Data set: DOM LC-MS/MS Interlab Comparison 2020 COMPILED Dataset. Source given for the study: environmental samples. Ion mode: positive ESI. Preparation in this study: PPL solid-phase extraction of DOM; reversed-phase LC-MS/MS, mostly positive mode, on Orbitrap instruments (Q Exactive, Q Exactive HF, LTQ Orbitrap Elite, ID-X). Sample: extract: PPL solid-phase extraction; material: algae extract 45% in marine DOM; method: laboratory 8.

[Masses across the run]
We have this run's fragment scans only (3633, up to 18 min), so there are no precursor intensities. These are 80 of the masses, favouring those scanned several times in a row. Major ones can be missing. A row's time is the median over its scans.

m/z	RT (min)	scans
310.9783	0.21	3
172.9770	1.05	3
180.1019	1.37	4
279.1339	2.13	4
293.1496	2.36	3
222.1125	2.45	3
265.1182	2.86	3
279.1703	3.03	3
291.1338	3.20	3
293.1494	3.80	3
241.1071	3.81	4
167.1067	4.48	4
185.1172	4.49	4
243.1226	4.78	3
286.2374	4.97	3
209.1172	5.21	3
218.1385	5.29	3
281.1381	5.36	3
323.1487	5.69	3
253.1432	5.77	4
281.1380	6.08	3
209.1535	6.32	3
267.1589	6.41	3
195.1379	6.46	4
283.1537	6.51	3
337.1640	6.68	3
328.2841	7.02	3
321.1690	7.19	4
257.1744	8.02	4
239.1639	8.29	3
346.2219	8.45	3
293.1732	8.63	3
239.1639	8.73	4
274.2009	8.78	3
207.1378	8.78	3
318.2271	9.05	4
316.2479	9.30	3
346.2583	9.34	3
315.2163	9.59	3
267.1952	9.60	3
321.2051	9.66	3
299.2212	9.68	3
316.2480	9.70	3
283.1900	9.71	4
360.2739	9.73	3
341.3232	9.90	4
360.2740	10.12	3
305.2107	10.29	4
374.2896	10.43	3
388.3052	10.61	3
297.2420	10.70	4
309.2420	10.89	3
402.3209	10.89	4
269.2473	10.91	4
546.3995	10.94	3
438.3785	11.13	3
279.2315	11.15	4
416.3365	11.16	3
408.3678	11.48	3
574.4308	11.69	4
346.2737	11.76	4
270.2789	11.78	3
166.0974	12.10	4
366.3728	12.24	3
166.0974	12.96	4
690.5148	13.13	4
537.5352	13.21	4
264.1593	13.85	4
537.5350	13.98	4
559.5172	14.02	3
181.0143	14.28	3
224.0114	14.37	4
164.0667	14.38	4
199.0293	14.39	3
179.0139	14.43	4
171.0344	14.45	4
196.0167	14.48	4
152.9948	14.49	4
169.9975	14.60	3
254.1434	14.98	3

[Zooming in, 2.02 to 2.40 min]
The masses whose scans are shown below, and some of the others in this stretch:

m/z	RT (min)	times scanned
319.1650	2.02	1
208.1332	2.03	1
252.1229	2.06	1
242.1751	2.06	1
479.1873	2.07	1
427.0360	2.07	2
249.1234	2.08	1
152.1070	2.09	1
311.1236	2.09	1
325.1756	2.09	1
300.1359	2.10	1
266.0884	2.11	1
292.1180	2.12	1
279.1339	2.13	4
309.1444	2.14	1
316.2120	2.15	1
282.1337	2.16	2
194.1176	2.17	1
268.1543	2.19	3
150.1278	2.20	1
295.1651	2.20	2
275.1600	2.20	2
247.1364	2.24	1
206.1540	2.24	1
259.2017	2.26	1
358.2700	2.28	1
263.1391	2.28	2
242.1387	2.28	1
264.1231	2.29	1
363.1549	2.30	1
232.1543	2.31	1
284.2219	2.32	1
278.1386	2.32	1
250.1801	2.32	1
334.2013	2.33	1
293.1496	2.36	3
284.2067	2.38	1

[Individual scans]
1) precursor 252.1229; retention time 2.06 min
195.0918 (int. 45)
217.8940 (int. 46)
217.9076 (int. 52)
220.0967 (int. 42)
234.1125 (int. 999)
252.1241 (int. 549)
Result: Ion C13H18NO4+, likely [M+H]+ of C13H17NO4; structure open.
Peaks: 220.0967: C12H14NO3+ (loss of CH4O) | 234.1125: C13H16NO3+ (loss of H2O) | 252.1241: C13H18NO4+ (precursor)

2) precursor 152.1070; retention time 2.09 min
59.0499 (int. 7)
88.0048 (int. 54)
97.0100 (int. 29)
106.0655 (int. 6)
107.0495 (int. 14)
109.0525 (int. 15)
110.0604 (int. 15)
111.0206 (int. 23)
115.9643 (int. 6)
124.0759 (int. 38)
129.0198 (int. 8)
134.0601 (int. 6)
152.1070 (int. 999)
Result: Ion C9H14NO+, likely [M+H]+ of C9H13NO; structure open.

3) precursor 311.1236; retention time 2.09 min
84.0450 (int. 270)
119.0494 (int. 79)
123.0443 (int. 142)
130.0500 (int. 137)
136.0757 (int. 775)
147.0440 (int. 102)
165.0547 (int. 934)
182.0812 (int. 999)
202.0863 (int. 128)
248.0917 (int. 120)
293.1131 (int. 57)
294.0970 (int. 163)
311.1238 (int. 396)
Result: Glutamyltyrosine, C14H18N2O6, [M+H]+, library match (level 2). SMILES NC(CCC(=O)NC(Cc1ccc(O)cc1)C(=O)O)C(=O)O.
Peaks: 84.0450: C4H6NO+ | 119.0494: C8H7O+ (loss of C6H12N2O5) | 123.0443: C7H7O2+ (loss of C7H12N2O4) | 130.0500: C5H8NO3+ (piece *C(=O)CCC(N)C(=O)O) | 136.0757: C8H10NO+ tyrosine immonium | 147.0440: C9H7O2+ (loss of C5H12N2O4) | 165.0547: C9H9O3+ (piece *C(Cc1ccc(O)cc1)C(=O)O) | 182.0812: C9H12NO3+ (piece *NC(Cc1ccc(O)cc1)C(=O)O) | 202.0863: C12H12NO2+ (loss of C2H7NO4) | 248.0917: C13H14NO4+ (loss of CH5NO2) | 294.0970: C14H16NO6+ (loss of NH3) | 311.1238: C14H19N2O6+ (precursor)

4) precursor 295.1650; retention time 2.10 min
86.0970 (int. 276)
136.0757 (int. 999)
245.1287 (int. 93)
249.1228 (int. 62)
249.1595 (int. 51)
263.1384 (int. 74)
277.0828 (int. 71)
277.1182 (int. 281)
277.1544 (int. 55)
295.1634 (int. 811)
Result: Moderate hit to H-Tyr-Leu-OH, CC(C)CC(NC(=O)C(N)Cc1ccc(O)cc1)C(=O)O; C15H22N2O4 as [M+H]+. The formula is firmer than the structure. Could also be H-Tyr-Ile-OH (CCC(C)C(NC(=O)C(N)Cc1ccc(O)cc1)C(=O)O).
Peaks: 86.0970: C5H12N+ | 136.0757: C8H10NO+ (loss of C7H13NO3) | 249.1595: C14H21N2O2+ (loss of CH2O2) | 295.1634: C15H23N2O4+ (precursor)

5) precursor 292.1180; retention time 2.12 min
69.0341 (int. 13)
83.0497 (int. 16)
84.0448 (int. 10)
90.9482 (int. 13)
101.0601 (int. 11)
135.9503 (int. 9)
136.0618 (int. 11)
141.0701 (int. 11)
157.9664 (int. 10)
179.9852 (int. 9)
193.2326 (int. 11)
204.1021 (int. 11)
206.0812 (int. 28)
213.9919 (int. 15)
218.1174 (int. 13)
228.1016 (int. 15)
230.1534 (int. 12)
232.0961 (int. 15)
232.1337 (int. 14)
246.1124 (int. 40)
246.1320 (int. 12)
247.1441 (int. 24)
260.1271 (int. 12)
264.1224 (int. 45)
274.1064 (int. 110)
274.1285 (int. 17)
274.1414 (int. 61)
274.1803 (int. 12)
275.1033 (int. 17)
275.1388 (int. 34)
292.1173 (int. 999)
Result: Tentative composition C15H18NO5+.

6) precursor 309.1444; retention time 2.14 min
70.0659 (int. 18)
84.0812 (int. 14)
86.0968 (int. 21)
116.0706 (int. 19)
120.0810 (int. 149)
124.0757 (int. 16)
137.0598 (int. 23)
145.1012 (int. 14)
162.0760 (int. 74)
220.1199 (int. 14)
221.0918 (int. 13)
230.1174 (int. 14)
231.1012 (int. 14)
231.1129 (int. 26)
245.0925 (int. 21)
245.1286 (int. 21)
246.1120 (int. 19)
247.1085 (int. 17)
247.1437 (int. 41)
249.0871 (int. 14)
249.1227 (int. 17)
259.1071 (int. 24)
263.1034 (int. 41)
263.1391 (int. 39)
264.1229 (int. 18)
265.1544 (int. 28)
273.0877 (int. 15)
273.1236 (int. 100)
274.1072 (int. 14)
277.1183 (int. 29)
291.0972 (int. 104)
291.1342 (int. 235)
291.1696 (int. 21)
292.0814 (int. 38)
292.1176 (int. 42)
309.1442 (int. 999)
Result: Ion C15H21N2O5+, likely [M+H]+ of C15H20N2O5; structure open. Class: Carboxylic acids and derivatives.
Peaks: 70.0659: C4H8N+ | 84.0812: C5H10N+ | 86.0968: C5H12N+ | 116.0706: C5H10NO2+ (loss of C10H11NO3) | 120.0810: C8H10N+ (loss of C7H11NO5) | 124.0757: C7H10NO+ (loss of C8H11NO4) | 137.0598: C8H9O2+ (loss of C7H12N2O3) | 145.1012: C11H13+ (loss of C4H8N2O5) | 162.0760: C6H12NO4+ (loss of C9H9NO) | 221.0918: C11H13N2O3+ (loss of C4H8O2) | 230.1174: C14H16NO2+ (loss of CH5NO3) | 231.1012: C14H15O3+ (loss of CH6N2O2) | 231.1129: C13H15N2O2+ (loss of C2H6O3) | 245.0925: C13H13N2O3+ | 245.1286: C14H17N2O2+ (loss of CH2O2 + H2O) | 246.1120: C14H16NO3+ (loss of CH5NO2) | 247.1085: C13H15N2O3+ (loss of C2H6O2) | 247.1437: C14H19N2O2+ (loss of CH2O3) | 249.0871: C12H13N2O4+ (loss of C3H8O) | 263.1034: C13H15N2O4+ (loss of C2H6O) | 263.1391: C14H19N2O3+ (loss of CH2O2) | 264.1229: C14H18NO4+ (loss of CH3NO) | 265.1544: C14H21N2O3+ (loss of CO2) | 273.1236: C15H17N2O3+ (loss of 2 H2O) | 274.1072: C15H16NO4+ (loss of H2O + NH3) | 277.1183: C14H17N2O4+ (loss of CH4O) | 291.1342: C15H19N2O4+ (loss of H2O) | 292.1176: C15H18NO5+ (loss of NH3) | 309.1442: C15H21N2O5+ (precursor)

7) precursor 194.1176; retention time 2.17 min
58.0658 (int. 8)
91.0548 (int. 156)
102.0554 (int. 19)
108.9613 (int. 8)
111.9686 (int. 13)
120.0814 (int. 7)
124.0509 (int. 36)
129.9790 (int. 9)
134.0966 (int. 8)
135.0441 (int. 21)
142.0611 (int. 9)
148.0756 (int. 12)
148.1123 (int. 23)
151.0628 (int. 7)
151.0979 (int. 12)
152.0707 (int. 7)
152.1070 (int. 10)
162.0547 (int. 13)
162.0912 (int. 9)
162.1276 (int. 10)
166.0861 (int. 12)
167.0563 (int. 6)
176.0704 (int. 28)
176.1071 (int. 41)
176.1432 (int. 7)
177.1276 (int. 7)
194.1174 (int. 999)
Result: Ion formula C11H16NO2+; adduct and structure open.
Peaks: 58.0658: C3H8N+ (loss of C8H8O2) | 91.0548: C7H7+ (loss of C4H9NO2) | 102.0554: C4H8NO2+ (loss of C7H8) | 120.0814: C8H10N+ (loss of C3H6O2) | 134.0966: C9H12N+ (loss of C2H4O2) | 135.0441: C8H7O2+ (loss of C3H9N) | 148.0756: C9H10NO+ (loss of C2H6O) | 148.1123: C10H14N+ (loss of CH2O2) | 152.0707: C8H10NO2+ (loss of C3H6) | 152.1070: C9H14NO+ (loss of C2H2O) | 162.0912: C10H12NO+ (loss of CH4O) | 166.0861: C9H12NO2+ (loss of C2H4) | 176.1071: C11H14NO+ (loss of H2O) | 194.1174: C11H16NO2+ (precursor)

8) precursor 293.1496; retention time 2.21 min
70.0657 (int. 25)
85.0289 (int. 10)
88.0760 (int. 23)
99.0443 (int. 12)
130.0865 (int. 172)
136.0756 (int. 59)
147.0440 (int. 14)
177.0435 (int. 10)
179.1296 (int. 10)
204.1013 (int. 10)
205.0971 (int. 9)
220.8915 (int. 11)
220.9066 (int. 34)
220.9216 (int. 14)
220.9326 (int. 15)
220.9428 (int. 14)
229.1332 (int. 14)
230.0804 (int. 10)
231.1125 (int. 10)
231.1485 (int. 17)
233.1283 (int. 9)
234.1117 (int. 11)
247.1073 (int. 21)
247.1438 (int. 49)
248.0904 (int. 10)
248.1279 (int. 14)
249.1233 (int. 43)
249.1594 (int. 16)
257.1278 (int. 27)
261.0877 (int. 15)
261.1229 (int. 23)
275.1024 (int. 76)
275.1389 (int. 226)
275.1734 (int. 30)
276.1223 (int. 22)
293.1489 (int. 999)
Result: Tentative composition C15H21N2O4+.
Peaks: 70.0657: C4H8N+ | 85.0289: C4H5O2+ | 88.0760: C4H10NO+ | 99.0443: C5H7O2+ (loss of C10H14N2O2) | 130.0865: C6H12NO2+ (loss of C9H9NO2) | 136.0756: C8H10NO+ (loss of C7H11NO3) | 147.0440: C9H7O2+ (loss of C6H14N2O2) | 205.0971: C11H13N2O2+ (loss of C4H8O2) | 229.1332: C14H17N2O+ (loss of CH2O2 + H2O) | 231.1125: C13H15N2O2+ (loss of C2H6O2) | 233.1283: C13H17N2O2+ (loss of C2H4O2) | 247.1073: C13H15N2O3+ (loss of C2H6O) | 247.1438: C14H19N2O2+ (loss of CH2O2) | 248.1279: C14H18NO3+ (loss of CH3NO) | 249.1233: C13H17N2O3+ (loss of C2H4O) | 249.1594: C14H21N2O2+ (loss of CO2) | 261.1229: C14H17N2O3+ (loss of CH4O) | 275.1389: C15H19N2O3+ (loss of H2O) | 293.1489: C15H21N2O4+ (precursor)

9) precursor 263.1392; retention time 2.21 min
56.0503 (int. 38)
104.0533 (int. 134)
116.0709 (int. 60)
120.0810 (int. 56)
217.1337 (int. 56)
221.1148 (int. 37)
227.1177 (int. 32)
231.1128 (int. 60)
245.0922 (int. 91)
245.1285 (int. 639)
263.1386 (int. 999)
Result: Ion C14H19N2O3+, likely [M+H]+ of C14H18N2O3; structure open.
Peaks: 56.0503: C3H6N+ | 116.0709: C5H10NO2+ (loss of C9H9NO) | 120.0810: C8H10N+ (loss of C6H9NO3) | 217.1337: C13H17N2O+ (loss of CH2O2) | 227.1177: C14H15N2O+ (loss of 2 H2O) | 231.1128: C13H15N2O2+ (loss of CH4O) | 245.1285: C14H17N2O2+ (loss of H2O) | 263.1386: C14H19N2O3+ (precursor)

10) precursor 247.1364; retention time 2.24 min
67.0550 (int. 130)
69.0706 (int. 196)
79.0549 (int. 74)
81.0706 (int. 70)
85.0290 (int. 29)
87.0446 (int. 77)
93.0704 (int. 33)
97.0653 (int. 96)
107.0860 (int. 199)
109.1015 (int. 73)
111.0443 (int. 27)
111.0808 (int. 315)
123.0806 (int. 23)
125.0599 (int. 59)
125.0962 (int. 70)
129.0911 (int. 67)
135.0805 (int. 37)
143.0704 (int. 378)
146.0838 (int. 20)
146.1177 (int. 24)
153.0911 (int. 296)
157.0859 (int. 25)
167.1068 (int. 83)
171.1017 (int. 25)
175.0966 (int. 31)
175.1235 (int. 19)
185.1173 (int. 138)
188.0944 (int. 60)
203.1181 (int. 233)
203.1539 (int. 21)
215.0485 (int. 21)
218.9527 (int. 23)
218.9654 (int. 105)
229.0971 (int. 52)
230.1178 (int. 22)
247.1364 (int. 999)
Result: Ranked ion formulas (unconfirmed): C12H23O3S+, score 0.81. Top candidate: [M+H]+ of C12H22O3S. If C12H23O3S+: peaks explained: 185.1173 C10H17O3+, 171.1017 C9H15O3+, 167.1068 C10H15O2+, 157.0859 C8H13O3+, 153.0911 C9H13O2+, 143.0704 C7H11O3+, 135.0805 C9H11O+, 129.0911 C7H13O2+, 125.0962 C8H13O+, 125.0599 C7H9O2+, 123.0806 C8H11O+, 111.0808 C7H11O+, 111.0443 C6H7O2+, 109.1015 C8H13+, 107.0860 C8H11+, 97.0653 C6H9O+, 93.0704 C7H9+, 87.0446 C4H7O2+, 85.0290 C4H5O2+, 81.0706 C6H9+, 79.0549 C6H7+, 69.0706 C5H9+, 67.0550 C5H7+.

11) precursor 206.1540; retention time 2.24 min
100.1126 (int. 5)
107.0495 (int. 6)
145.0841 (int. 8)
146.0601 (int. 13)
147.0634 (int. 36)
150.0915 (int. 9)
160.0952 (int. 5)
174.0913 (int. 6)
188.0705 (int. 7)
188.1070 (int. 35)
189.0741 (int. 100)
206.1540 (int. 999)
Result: Tentative composition C13H20NO+. This ion alone may not settle the call.

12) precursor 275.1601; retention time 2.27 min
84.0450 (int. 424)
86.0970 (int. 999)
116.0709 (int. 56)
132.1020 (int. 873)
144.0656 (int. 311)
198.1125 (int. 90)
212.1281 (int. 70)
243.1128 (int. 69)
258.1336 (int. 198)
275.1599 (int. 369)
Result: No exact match. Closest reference: gamma-Glutamylleucine, CC(C)CC(NC(=O)CCC(N)C(=O)O)C(=O)O ([M+H]+ 261.1445), shifted by +14.0157 (+CH2). So [M+H]+ of C12H22N2O5. Suggests one more CH2 (methylated form or homolog).
Peaks: 84.0450: C4H6NO+ (loss of C8H17NO4) | 86.0970: C5H12N+ (loss of C7H11NO5) | 116.0709: C5H10NO2+ (loss of C7H13NO3) | 132.1020: C6H14NO2+ (loss of C6H9NO3) | 144.0656: C6H10NO3+ (loss of C6H13NO2) | 198.1125: C10H16NO3+ (loss of C2H7NO2) | 212.1281: C11H18NO3+ (loss of CH5NO2) | 258.1336: C12H20NO5+ (loss of NH3) | 275.1599: C12H23N2O5+ (precursor)

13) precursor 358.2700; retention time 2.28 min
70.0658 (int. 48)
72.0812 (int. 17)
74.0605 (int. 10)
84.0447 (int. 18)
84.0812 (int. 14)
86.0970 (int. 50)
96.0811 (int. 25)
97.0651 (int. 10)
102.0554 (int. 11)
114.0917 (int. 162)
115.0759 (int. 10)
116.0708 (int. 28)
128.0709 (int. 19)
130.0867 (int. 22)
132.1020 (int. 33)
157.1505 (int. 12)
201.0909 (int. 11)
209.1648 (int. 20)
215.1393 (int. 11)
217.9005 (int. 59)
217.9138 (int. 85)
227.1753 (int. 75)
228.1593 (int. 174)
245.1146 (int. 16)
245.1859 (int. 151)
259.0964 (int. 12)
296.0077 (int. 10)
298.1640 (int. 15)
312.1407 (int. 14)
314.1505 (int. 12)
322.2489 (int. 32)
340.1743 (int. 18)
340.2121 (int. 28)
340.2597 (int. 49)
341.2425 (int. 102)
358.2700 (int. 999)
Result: Tentatively 6-[6-(6-aminohexanoylamino)hexanoylamino]hexanoic acid, NCCCCCC(=O)NCCCCCC(=O)NCCCCCC(=O)O (C18H35N3O4, [M+H]+).
Chance of each structure for C18H35N3O4 [M+H]+: 6-[6-(6-aminohexanoylamino)hexanoylamino]hexanoic acid, NCCCCCC(=O)NCCCCCC(=O)NCCCCCC(=O)O: 0.66 | something else: 0.34
Peaks: 70.0658: C4H8N+ | 72.0812: C4H10N+ | 74.0605: C3H8NO+ | 84.0447: C4H6NO+ | 84.0812: C5H10N+ | 86.0970: C5H12N+ | 96.0811: C6H10N+ | 97.0651: C6H9O+ | 102.0554: C4H8NO2+ | 114.0917: C6H12NO+ | 115.0759: C6H11O2+ | 116.0708: C5H10NO2+ | 128.0709: C6H10NO2+ | 130.0867: C6H12NO2+ | 132.1020: C6H14NO2+ | 209.1648: C12H21N2O+ (loss of C6H15NO3) | 215.1393: C10H19N2O3+ (loss of C8H17NO) | 227.1753: C12H23N2O2+ (loss of C6H13NO2) | 228.1593: C12H22NO3+ (loss of C6H14N2O) | 245.1859: C12H25N2O3+ (loss of C6H11NO) | 322.2489: C18H32N3O2+ (loss of 2 H2O) | 340.2597: C18H34N3O3+ (loss of H2O) | 358.2700: C18H36N3O4+ (precursor)

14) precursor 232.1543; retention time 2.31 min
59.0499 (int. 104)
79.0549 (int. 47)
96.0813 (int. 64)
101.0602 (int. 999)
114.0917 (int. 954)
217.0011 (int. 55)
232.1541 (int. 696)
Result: Ion formula C11H22NO4+; adduct and structure open.
Peaks: 59.0499: C3H7O+ (loss of C8H15NO3) | 79.0549: C6H7+ | 96.0813: C6H10N+ (loss of C5H12O4) | 101.0602: C5H9O2+ (loss of C6H13NO2) | 114.0917: C6H12NO+ (loss of C5H10O3) | 232.1541: C11H22NO4+ (precursor)

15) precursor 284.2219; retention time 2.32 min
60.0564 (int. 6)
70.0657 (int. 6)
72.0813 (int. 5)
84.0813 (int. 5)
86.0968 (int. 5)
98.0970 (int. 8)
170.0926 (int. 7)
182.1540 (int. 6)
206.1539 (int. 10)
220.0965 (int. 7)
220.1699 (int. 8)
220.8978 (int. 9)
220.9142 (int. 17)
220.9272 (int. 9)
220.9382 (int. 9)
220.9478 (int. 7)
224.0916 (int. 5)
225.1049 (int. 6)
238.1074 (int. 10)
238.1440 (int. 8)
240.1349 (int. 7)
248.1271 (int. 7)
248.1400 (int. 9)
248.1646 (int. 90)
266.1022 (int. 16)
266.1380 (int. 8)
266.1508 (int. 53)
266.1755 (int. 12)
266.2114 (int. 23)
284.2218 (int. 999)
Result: Mass differences fit H2O to 266.2114. By mass alone: 98.0970 C6H12N+, 86.0968 C5H12N+, 84.0813 C5H10N+, 72.0813 C4H10N+, 70.0657 C4H8N+.

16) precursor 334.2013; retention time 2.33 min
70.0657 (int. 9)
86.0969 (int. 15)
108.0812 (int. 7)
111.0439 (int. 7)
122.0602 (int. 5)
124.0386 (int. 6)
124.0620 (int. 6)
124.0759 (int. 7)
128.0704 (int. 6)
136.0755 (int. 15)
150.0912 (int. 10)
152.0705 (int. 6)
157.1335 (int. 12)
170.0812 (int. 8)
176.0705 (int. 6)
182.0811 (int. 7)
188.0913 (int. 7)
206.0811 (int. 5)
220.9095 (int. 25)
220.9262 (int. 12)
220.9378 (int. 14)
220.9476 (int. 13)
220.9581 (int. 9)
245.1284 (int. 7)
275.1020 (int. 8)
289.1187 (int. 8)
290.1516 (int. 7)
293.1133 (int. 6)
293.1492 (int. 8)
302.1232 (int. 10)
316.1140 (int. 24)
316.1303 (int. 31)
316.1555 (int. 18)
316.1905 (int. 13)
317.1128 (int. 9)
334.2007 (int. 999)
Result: Tentative composition C19H28NO4+.

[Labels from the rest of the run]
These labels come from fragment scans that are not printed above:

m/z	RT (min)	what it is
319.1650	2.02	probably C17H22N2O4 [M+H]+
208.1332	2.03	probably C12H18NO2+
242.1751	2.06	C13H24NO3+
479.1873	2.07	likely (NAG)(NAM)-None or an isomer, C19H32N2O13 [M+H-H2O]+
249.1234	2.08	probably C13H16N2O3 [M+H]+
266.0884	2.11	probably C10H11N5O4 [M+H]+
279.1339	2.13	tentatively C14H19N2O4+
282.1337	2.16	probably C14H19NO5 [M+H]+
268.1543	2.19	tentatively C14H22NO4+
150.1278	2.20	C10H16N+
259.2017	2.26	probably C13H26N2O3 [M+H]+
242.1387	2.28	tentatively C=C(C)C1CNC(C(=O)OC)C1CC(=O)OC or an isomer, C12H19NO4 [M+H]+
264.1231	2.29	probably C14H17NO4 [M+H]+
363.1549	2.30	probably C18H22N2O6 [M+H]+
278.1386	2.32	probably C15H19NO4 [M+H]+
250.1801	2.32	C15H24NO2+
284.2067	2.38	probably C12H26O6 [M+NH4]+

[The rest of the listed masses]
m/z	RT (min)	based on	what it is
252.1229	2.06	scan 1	probably C13H17NO4 [M+H]+
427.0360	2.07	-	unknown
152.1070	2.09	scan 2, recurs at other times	probably C9H13NO [M+H]+ (perhaps background, or a peak's tail)
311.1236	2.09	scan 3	putatively Glutamyltyrosine, C14H18N2O6 [M+H]+
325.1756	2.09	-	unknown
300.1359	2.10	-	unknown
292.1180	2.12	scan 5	tentatively C15H18NO5+
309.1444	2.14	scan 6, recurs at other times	probably C15H20N2O5 [M+H]+ (perhaps background, or a peak's tail)
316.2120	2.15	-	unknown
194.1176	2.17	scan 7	C11H16NO2+
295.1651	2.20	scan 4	tentatively H-Tyr-Leu-OH or an isomer, C15H22N2O4 [M+H]+
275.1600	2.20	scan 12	probably C12H22N2O5 [M+H]+
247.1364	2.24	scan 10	unknown
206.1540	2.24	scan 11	tentatively C13H20NO+
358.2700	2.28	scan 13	tentatively 6-[6-(6-aminohexanoylamino)hexanoylamino]hexanoic acid, C18H35N3O4 [M+H]+, usually a lab contaminant
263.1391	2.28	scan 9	probably C14H18N2O3 [M+H]+
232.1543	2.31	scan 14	C11H22NO4+
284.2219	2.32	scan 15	unknown
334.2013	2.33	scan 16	tentatively C19H28NO4+
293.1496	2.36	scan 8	tentatively C15H21N2O4+